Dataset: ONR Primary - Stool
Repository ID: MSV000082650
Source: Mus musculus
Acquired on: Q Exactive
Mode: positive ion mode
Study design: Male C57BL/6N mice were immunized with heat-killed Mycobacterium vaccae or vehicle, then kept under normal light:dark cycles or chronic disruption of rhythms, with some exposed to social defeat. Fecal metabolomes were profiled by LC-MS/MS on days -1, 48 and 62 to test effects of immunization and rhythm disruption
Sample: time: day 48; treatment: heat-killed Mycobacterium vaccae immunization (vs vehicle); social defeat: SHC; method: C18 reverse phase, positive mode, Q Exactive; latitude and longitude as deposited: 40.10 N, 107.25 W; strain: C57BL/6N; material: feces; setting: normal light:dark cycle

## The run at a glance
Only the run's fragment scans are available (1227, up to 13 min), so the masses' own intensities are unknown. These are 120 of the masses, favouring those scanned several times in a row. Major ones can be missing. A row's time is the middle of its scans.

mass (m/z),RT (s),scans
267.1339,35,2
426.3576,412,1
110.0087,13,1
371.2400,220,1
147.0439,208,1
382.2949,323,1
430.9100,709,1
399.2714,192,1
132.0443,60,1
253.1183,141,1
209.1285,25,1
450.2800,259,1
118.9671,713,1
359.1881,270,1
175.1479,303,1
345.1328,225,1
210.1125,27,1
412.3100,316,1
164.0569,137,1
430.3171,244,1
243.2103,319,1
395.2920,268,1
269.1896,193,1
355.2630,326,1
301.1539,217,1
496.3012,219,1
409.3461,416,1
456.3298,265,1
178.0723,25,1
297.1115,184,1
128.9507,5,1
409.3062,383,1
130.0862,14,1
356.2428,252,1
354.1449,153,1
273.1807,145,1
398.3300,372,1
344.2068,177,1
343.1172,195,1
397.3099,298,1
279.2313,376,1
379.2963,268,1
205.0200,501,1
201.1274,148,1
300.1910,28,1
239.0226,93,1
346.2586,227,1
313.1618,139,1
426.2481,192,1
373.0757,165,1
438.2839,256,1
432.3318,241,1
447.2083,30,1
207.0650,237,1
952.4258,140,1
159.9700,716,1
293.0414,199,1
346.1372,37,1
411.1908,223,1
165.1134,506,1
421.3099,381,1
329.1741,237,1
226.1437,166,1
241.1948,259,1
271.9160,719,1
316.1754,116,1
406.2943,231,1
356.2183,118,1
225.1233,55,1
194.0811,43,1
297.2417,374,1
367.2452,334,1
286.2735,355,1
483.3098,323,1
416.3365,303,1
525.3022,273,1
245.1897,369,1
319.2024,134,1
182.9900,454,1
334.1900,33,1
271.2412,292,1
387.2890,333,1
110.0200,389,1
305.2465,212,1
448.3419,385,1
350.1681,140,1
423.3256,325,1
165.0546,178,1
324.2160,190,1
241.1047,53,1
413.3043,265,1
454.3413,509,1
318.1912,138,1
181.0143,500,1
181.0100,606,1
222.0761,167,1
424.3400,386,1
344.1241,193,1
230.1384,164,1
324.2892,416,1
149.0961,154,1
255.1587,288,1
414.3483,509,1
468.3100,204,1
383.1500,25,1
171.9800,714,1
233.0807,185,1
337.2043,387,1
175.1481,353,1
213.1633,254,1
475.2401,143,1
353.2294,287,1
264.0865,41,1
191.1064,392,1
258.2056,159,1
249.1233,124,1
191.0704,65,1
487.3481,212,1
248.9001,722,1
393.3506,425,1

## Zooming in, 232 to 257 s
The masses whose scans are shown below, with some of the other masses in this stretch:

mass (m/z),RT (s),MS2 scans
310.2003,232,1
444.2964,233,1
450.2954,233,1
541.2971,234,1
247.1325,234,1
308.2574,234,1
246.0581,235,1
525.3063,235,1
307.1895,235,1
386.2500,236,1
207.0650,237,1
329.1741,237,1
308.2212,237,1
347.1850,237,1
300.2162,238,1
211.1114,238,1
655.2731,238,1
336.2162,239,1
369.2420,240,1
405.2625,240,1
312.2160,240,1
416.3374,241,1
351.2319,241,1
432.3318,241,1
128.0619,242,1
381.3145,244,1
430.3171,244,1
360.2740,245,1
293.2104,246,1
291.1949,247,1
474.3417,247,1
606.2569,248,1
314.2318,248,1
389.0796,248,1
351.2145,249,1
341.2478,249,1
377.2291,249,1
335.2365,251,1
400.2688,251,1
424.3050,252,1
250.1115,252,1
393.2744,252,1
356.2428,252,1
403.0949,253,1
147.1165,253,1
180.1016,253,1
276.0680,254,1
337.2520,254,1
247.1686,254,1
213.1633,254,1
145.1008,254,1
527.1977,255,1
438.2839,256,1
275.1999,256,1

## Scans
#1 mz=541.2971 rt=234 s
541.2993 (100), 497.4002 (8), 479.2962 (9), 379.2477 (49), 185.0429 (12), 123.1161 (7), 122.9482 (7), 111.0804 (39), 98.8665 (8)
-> Small ions: 123.1161 C9H15+, 111.0804 C7H11O+.

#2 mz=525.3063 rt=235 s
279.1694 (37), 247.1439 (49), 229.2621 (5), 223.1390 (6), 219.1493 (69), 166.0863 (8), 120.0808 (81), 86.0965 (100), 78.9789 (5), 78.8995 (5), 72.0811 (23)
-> Composition C29H41N4O5+; not identified further.
Peaks:
  72.0811 = C4H10N+
  86.0965 = C5H12N+
  120.0808 = C8H10N+
  166.0863 = C9H12NO2+
  219.1493 = C13H19N2O+
  223.1390 = C7H19N4O4+
  247.1439 = C14H19N2O2+
  279.1694 = C15H23N2O3+

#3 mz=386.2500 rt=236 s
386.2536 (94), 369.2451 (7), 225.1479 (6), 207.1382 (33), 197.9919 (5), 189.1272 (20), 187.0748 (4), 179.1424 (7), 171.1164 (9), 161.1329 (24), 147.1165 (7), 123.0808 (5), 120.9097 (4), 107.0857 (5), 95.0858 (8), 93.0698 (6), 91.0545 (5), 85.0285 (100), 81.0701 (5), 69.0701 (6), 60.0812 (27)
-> Small ions: 171.1164 C13H15+, 161.1329 C12H17+, 147.1165 C11H15+, 107.0857 C8H11+, 95.0858 C7H11+, 93.0698 C7H9+, 91.0545 C7H7+, 85.0285 C4H5O2+, 69.0701 C5H9+, 60.0812 C3H10N+. Commonly read as 85.0285 (the acylcarnitine marker), though other structures fit.

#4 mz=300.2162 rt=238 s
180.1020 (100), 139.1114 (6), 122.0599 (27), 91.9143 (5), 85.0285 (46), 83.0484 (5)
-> Ranked ion formulas (unconfirmed): C16H30NO4+, score 0.27. Small ions: 85.0285 C4H5O2+.

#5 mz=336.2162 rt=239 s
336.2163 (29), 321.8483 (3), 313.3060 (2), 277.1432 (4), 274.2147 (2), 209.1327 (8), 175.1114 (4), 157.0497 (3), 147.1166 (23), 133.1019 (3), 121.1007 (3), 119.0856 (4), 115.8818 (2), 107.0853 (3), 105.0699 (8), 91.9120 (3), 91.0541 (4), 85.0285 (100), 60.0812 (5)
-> Composition C19H30NO4+; not identified further.
Peaks:
  60.0812 = C3H10N+
  85.0285 = C4H5O2+
  105.0699 = C8H9+
  119.0856 = C9H11+
  147.1166 = C11H15+ (loss of C8H15NO4)
  209.1327 = C16H17+
  277.1432 = C16H21O4+ (loss of C3H9N)
  336.2163 = precursor

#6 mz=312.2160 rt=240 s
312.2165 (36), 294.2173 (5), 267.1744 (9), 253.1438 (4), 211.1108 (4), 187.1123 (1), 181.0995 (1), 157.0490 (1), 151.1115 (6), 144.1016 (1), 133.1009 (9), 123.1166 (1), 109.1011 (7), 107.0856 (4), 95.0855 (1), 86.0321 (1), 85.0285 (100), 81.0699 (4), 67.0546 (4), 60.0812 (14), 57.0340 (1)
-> acylcarnitine; CAR 10:2; C17H29NO4; [M+H]+.
Peaks:
  60.0812 = C3H10N+
  81.0699 = C6H9+
  85.0285 = C4H5O2+
  109.1011 = C8H13+
  133.1009 = C10H13+ (loss of C7H17NO4)
  151.1115 = C10H15O+ (loss of C7H15NO3)
  312.2165 = precursor

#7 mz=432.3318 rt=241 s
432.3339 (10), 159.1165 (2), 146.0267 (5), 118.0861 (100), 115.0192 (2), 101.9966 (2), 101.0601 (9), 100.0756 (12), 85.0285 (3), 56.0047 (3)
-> Ranked ion formulas (unconfirmed): C23H46NO6+, score 0.78. Under C23H46NO6+: fragment formulas: 118.0861 C5H12NO2+, 101.0601 C5H9O2+, 100.0756 C5H10NO+.

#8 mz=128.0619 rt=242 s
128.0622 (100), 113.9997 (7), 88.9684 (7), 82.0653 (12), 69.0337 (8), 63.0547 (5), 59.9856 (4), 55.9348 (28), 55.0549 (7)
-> Reads as inorganic or metal-containing ion. A better scan would help confirm this.

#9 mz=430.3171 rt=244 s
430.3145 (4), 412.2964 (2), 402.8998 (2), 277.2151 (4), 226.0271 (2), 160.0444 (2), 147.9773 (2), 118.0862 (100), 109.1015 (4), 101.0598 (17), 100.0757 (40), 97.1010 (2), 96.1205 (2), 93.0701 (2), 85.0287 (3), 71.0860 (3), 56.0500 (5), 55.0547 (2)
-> Ranked ion formulas (unconfirmed): C23H44NO6+, score 0.19. Small ions: 118.0862 C5H12NO2+, 101.0598 C5H9O2+, 100.0757 C5H10NO+.

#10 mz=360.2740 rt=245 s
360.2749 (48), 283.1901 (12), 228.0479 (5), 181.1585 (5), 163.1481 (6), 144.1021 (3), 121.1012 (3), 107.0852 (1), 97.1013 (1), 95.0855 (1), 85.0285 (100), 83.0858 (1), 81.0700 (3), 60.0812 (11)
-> Level 3: CAR 12:0;O | C19H37NO5 | [M+H]+.
Peaks:
  60.0812 = C3H10N+
  85.0285 = C4H5O2+
  163.1481 = C12H19+
  181.1585 = C12H21O+ (loss of C7H17NO4)
  283.1901 = C16H27O4+
  360.2749 = precursor

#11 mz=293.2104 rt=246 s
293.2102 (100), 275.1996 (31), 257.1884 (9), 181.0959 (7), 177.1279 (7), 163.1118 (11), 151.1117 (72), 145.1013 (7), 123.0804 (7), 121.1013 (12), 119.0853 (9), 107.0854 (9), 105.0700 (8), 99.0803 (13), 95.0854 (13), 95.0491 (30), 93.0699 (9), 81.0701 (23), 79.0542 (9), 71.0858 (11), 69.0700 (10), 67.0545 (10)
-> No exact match. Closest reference: FA 18:3;O ([M+H]+ 295.2268), shifted by -2.0157 (-H2). (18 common, 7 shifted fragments) Likely C18H28O3, observed as [M+H]+. The scaffold is a hypothesis.
Peaks:
  67.0545 = C5H7+
  69.0700 = C5H9+
  71.0858 = C5H11+
  79.0542 = C6H7+
  81.0701 = C6H9+
  93.0699 = C7H9+
  95.0491 = C6H7O+ (loss of C12H22O2)
  95.0854 = C7H11+ (loss of C11H18O3)
  99.0803 = C6H11O+ (loss of C12H18O2)
  105.0700 = C8H9+ (loss of C10H20O3)
  107.0854 = C8H11+ (loss of C10H18O3)
  119.0853 = C9H11+ (loss of C9H18O3)
  121.1013 = C9H13+ (loss of C9H16O3)
  123.0804 = C8H11O+ (loss of C10H18O2)
  145.1013 = C11H13+ (loss of C7H16O3)
  151.1117 = C10H15O+ (loss of C8H14O2)
  163.1118 = C11H15O+ (loss of C7H14O2)
  177.1279 = C12H17O+ (loss of C6H12O2)
  275.1996 = C18H27O2+ (loss of H2O)
  293.2102 = precursor

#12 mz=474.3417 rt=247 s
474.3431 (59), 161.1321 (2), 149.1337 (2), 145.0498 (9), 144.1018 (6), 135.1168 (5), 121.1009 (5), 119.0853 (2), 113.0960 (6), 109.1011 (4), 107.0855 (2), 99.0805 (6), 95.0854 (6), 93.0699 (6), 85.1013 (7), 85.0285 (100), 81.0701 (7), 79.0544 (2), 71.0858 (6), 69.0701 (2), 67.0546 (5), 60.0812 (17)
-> Tentatively the lipid CAR 18:1;O3 (C25H47NO7, [M+H]+).
Peaks:
  60.0812 = C3H10N+
  67.0546 = C5H7+
  71.0858 = C5H11+
  81.0701 = C6H9+
  85.0285 = C4H5O2+
  85.1013 = C6H13+
  93.0699 = C7H9+
  95.0854 = C7H11+
  99.0805 = C6H11O+
  113.0960 = C7H13O+
  121.1009 = C9H13+
  135.1168 = C10H15+
  144.1018 = C7H14NO2+
  145.0498 = C6H9O4+
  474.3431 = precursor

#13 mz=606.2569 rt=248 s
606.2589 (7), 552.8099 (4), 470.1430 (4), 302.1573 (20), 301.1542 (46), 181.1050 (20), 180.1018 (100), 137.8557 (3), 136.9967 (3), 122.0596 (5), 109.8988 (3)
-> Ranked ion formulas (unconfirmed): C34H37N3NaO6+, score 0.11.

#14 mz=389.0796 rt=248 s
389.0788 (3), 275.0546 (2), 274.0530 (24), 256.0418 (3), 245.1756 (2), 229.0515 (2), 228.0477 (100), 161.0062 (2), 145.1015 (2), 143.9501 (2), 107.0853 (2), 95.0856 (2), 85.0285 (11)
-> Ranked ion formulas (unconfirmed): C18H17N2O6S+, score 0.88. Top candidate: [M+H]+ of C18H16N2O6S. Under C18H17N2O6S+: fragments: 274.0530 C14H12NO3S+, 228.0477 C13H10NOS+, 85.0285 C4H5O2+.

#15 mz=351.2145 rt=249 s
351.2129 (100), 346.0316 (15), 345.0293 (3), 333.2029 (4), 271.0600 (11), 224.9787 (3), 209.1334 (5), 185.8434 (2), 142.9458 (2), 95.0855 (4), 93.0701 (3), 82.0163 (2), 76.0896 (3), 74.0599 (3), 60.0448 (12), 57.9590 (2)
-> Small ions: 95.0855 C7H11+, 93.0701 C7H9+, 74.0599 C3H8NO+, 60.0448 C2H6NO+.

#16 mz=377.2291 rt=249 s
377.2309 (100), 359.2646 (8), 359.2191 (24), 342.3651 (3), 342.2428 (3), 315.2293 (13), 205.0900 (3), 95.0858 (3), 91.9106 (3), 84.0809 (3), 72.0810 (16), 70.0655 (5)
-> Ranked ion formulas (unconfirmed): C17H33N2O7+, score 0.27. Precursor loses H2O to 359.2191. Small ions: 95.0858 C7H11+, 84.0809 C5H10N+, 72.0810 C4H10N+, 70.0655 C4H8N+. Commonly read as 70.0655 (proline immonium), though other structures fit.

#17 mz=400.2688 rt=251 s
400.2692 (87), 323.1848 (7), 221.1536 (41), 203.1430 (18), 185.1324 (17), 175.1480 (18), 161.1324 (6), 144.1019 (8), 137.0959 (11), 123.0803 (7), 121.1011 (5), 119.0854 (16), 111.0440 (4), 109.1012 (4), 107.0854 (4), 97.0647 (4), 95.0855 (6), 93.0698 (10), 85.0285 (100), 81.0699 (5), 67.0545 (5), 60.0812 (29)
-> Fragments are those of a acylcarnitine. Mass fits CAR 14:2;O2, C21H37NO6, as [M+H]+.
Peaks:
  60.0812 = C3H10N+
  67.0545 = C5H7+
  81.0699 = C6H9+
  85.0285 = C4H5O2+
  93.0698 = C7H9+
  95.0855 = C7H11+
  97.0647 = C6H9O+
  107.0854 = C8H11+
  109.1012 = C8H13+
  111.0440 = C6H7O2+
  119.0854 = C9H11+
  121.1011 = C9H13+
  123.0803 = C8H11O+
  137.0959 = C9H13O+
  144.1019 = C7H14NO2+
  161.1324 = C12H17+
  175.1480 = C13H19+
  185.1324 = C14H17+
  203.1430 = C14H19O+
  221.1536 = C14H21O2+ (loss of C7H17NO4)
  323.1848 = C18H27O5+
  400.2692 = precursor

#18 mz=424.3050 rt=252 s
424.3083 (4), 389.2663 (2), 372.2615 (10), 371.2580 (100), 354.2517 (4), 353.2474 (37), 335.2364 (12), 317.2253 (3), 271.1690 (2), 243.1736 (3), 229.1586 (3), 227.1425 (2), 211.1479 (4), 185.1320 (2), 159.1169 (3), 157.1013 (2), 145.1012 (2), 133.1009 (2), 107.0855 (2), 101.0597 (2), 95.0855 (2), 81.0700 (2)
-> [M+NH4]+ of C24H38O5; probably 3-Dehydrocholic acid, CC(CCC(=O)O)C1CCC2C3C(O)CC4CC(=O)CCC4(C)C3CC(O)C12C or a near isomer. Class: Steroids and steroid derivatives.
Possible structures for C24H38O5 [M+NH4]+ (probability):
  3-Dehydrocholic acid, CC(CCC(=O)O)C1CCC2C3C(O)CC4CC(=O)CCC4(C)C3CC(O)C12C, p=0.39
  other, p=0.61
Peaks:
  211.1479 = C16H19+
  335.2364 = C24H31O+
  353.2474 = C24H33O2+
  371.2580 = C24H35O3+ (loss of 2 H2O + NH3)
  424.3083 = precursor

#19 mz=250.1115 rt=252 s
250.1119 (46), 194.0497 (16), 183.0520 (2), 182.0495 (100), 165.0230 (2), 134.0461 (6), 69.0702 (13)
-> [M+H]+ of C11H15N5S; best candidate, uncertain: N-(3-methylbut-2-enyl)-2-methylsulfanyl-7H-purin-6-amine, CSc1nc(NCC=C(C)C)c2[nH]cnc2n1.
Possible structures for C11H15N5S [M+H]+ (probability):
  N-(3-methylbut-2-enyl)-2-methylsulfanyl-7H-purin-6-amine, CSc1nc(NCC=C(C)C)c2[nH]cnc2n1, p=0.62
  other, p=0.38
Peaks:
  69.0702 = C5H9+ (loss of C6H7N5S)
  134.0461 = C5H4N5+ (loss of C6H12S)
  182.0495 = C6H8N5S+ (loss of C5H8)
  194.0497 = C7H8N5S+ (loss of C4H8)
  250.1119 = precursor

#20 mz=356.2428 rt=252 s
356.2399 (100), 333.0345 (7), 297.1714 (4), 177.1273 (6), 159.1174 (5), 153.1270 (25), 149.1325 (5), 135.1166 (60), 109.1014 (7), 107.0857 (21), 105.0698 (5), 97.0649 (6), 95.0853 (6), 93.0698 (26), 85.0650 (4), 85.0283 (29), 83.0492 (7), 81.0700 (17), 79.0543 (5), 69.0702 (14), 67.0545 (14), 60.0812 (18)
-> Fragments are those of a acylcarnitine. Mass fits CAR 12:2;O, C19H33NO5, as [M+H]+.
Peaks:
  60.0812 = C3H10N+
  67.0545 = C5H7+
  69.0702 = C5H9+
  79.0543 = C6H7+
  81.0700 = C6H9+
  83.0492 = C5H7O+
  85.0283 = C4H5O2+
  85.0650 = C5H9O+
  93.0698 = C7H9+
  95.0853 = C7H11+
  97.0649 = C6H9O+
  105.0698 = C8H9+
  107.0857 = C8H11+
  109.1014 = C8H13+
  135.1166 = C10H15+
  149.1325 = C11H17+
  153.1270 = C10H17O+
  159.1174 = C12H15+
  177.1273 = C12H17O+ (loss of C7H17NO4)
  356.2399 = precursor

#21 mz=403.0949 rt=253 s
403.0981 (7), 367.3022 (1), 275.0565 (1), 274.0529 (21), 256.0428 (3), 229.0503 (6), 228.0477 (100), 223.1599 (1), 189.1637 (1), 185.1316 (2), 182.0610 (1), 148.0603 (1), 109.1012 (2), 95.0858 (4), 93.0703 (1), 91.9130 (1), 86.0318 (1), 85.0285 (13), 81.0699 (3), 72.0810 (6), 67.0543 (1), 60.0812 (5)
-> Tentative composition C19H19N2O6S+. A better scan would help confirm this.
Peaks:
  60.0812 = C3H10N+
  72.0810 = C4H10N+
  85.0285 = C4H5O2+
  95.0858 = C7H11+
  228.0477 = C13H10NOS+ (loss of C6H9NO5)
  274.0529 = C14H12NO3S+ (loss of C5H7NO3)
  403.0981 = precursor

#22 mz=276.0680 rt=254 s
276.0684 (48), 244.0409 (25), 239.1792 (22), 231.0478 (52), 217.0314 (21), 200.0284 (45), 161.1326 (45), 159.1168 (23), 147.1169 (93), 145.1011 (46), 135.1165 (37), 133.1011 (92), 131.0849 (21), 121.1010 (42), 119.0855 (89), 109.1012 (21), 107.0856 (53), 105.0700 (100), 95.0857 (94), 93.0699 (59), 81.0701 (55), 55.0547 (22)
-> Tentative composition C14H14NO3S+. A better scan would help confirm this.
Peaks:
  55.0547 = C4H7+
  81.0701 = C6H9+ (loss of C8H5NO3S)
  93.0699 = C7H9+ (loss of C7H5NO3S)
  105.0700 = C8H9+ (loss of C6H5NO3S)
  107.0856 = C8H11+ (loss of C6H3NO3S)
  119.0855 = C9H11+ (loss of C5H3NO3S)
  131.0849 = C10H11+ (loss of C4H3NO3S)
  145.1011 = C11H13+ (loss of C3HNO3S)
  200.0284 = C12H8OS+•
  217.0314 = C12H9O2S+ (loss of C2H5NO)
  231.0478 = C13H11O2S+ (loss of CH3NO)
  276.0684 = precursor

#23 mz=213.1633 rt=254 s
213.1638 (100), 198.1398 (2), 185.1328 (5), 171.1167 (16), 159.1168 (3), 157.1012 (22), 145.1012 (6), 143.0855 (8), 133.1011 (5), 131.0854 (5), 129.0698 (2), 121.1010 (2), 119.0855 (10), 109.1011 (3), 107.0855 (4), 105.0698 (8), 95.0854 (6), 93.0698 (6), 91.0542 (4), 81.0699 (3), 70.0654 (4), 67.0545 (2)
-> Precursor loses C2H4 to 185.1328, C3H6 to 171.1167, C4H8 to 157.1012, C5H8 to 145.1012. Small ions: 171.1167 C13H15+, 159.1168 C12H15+, 157.1012 C12H13+, 145.1012 C11H13+, 143.0855 C11H11+, 133.1011 C10H13+, 131.0854 C10H11+, 129.0698 C10H9+, 121.1010 C9H13+, 119.0855 C9H11+, 109.1011 C8H13+, 107.0855 C8H11+, 105.0698 C8H9+, 95.0854 C7H11+, 93.0698 C7H9+, 91.0542 C7H7+, 81.0699 C6H9+, 67.0545 C5H7+. Commonly read as 91.0542 (benzyl or tropylium), though other structures fit.

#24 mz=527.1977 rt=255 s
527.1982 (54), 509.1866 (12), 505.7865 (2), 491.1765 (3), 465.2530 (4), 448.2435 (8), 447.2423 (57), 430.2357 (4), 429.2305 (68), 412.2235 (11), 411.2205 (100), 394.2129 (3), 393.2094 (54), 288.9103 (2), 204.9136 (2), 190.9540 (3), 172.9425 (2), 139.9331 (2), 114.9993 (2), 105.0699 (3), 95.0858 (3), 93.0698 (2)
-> Precursor loses H2O to 509.1866, SO3 to 447.2423.

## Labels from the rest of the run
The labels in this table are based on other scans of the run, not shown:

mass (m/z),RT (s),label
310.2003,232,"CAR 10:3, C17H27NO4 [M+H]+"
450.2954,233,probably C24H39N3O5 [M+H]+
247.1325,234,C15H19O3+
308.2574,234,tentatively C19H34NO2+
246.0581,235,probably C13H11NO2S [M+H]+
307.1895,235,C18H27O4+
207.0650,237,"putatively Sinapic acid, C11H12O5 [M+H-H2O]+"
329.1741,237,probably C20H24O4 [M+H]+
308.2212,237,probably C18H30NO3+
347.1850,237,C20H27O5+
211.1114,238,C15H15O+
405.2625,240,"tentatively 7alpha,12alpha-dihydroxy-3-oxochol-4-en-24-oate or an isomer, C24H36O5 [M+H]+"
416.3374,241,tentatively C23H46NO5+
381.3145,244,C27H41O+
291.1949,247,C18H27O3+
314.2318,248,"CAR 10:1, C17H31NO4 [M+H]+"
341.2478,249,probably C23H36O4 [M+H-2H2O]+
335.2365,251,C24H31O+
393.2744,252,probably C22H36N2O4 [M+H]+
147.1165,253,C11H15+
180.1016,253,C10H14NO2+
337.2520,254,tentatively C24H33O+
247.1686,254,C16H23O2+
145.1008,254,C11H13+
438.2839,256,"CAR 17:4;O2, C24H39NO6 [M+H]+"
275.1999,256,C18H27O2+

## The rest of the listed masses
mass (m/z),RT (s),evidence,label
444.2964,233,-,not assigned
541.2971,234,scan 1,not assigned
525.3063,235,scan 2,C29H41N4O5+
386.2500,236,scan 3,not assigned
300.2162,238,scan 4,not assigned
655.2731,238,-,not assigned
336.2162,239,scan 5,C19H30NO4+
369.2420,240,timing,probably [M+H-2H2O]+ of the molecule that gives 405.2625 (C24H36O5)
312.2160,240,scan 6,"CAR 10:2, C17H29NO4 [M+H]+"
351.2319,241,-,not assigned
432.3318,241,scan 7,not assigned
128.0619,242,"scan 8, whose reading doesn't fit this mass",not assigned
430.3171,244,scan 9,not assigned
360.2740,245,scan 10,"CAR 12:0;O, C19H37NO5 [M+H]+"
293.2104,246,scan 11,probably C18H28O3 [M+H]+
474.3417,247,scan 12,"tentatively CAR 18:1;O3, C25H47NO7 [M+H]+"
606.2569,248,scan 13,not assigned
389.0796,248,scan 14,not assigned
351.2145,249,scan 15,not assigned
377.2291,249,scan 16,not assigned
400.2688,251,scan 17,"CAR 14:2;O2, C21H37NO6 [M+H]+"
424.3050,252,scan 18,"likely 3-Dehydrocholic acid or an isomer, C24H38O5 [M+NH4]+"
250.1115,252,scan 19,"tentatively N-(3-methylbut-2-enyl)-2-methylsulfanyl-7H-purin-6-amine, C11H15N5S [M+H]+"
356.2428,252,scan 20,"CAR 12:2;O, C19H33NO5 [M+H]+"
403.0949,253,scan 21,tentatively C19H19N2O6S+
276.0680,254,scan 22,tentatively C14H14NO3S+
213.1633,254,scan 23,not assigned
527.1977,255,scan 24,not assigned

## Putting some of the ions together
- At 240 s, 2 masses probably come from one molecule, tentatively 7alpha,12alpha-dihydroxy-3-oxochol-4-en-24-oate or an isomer (C24H36O5): 405.2625 [M+H]+ and 369.2420 [M+H-2H2O]+.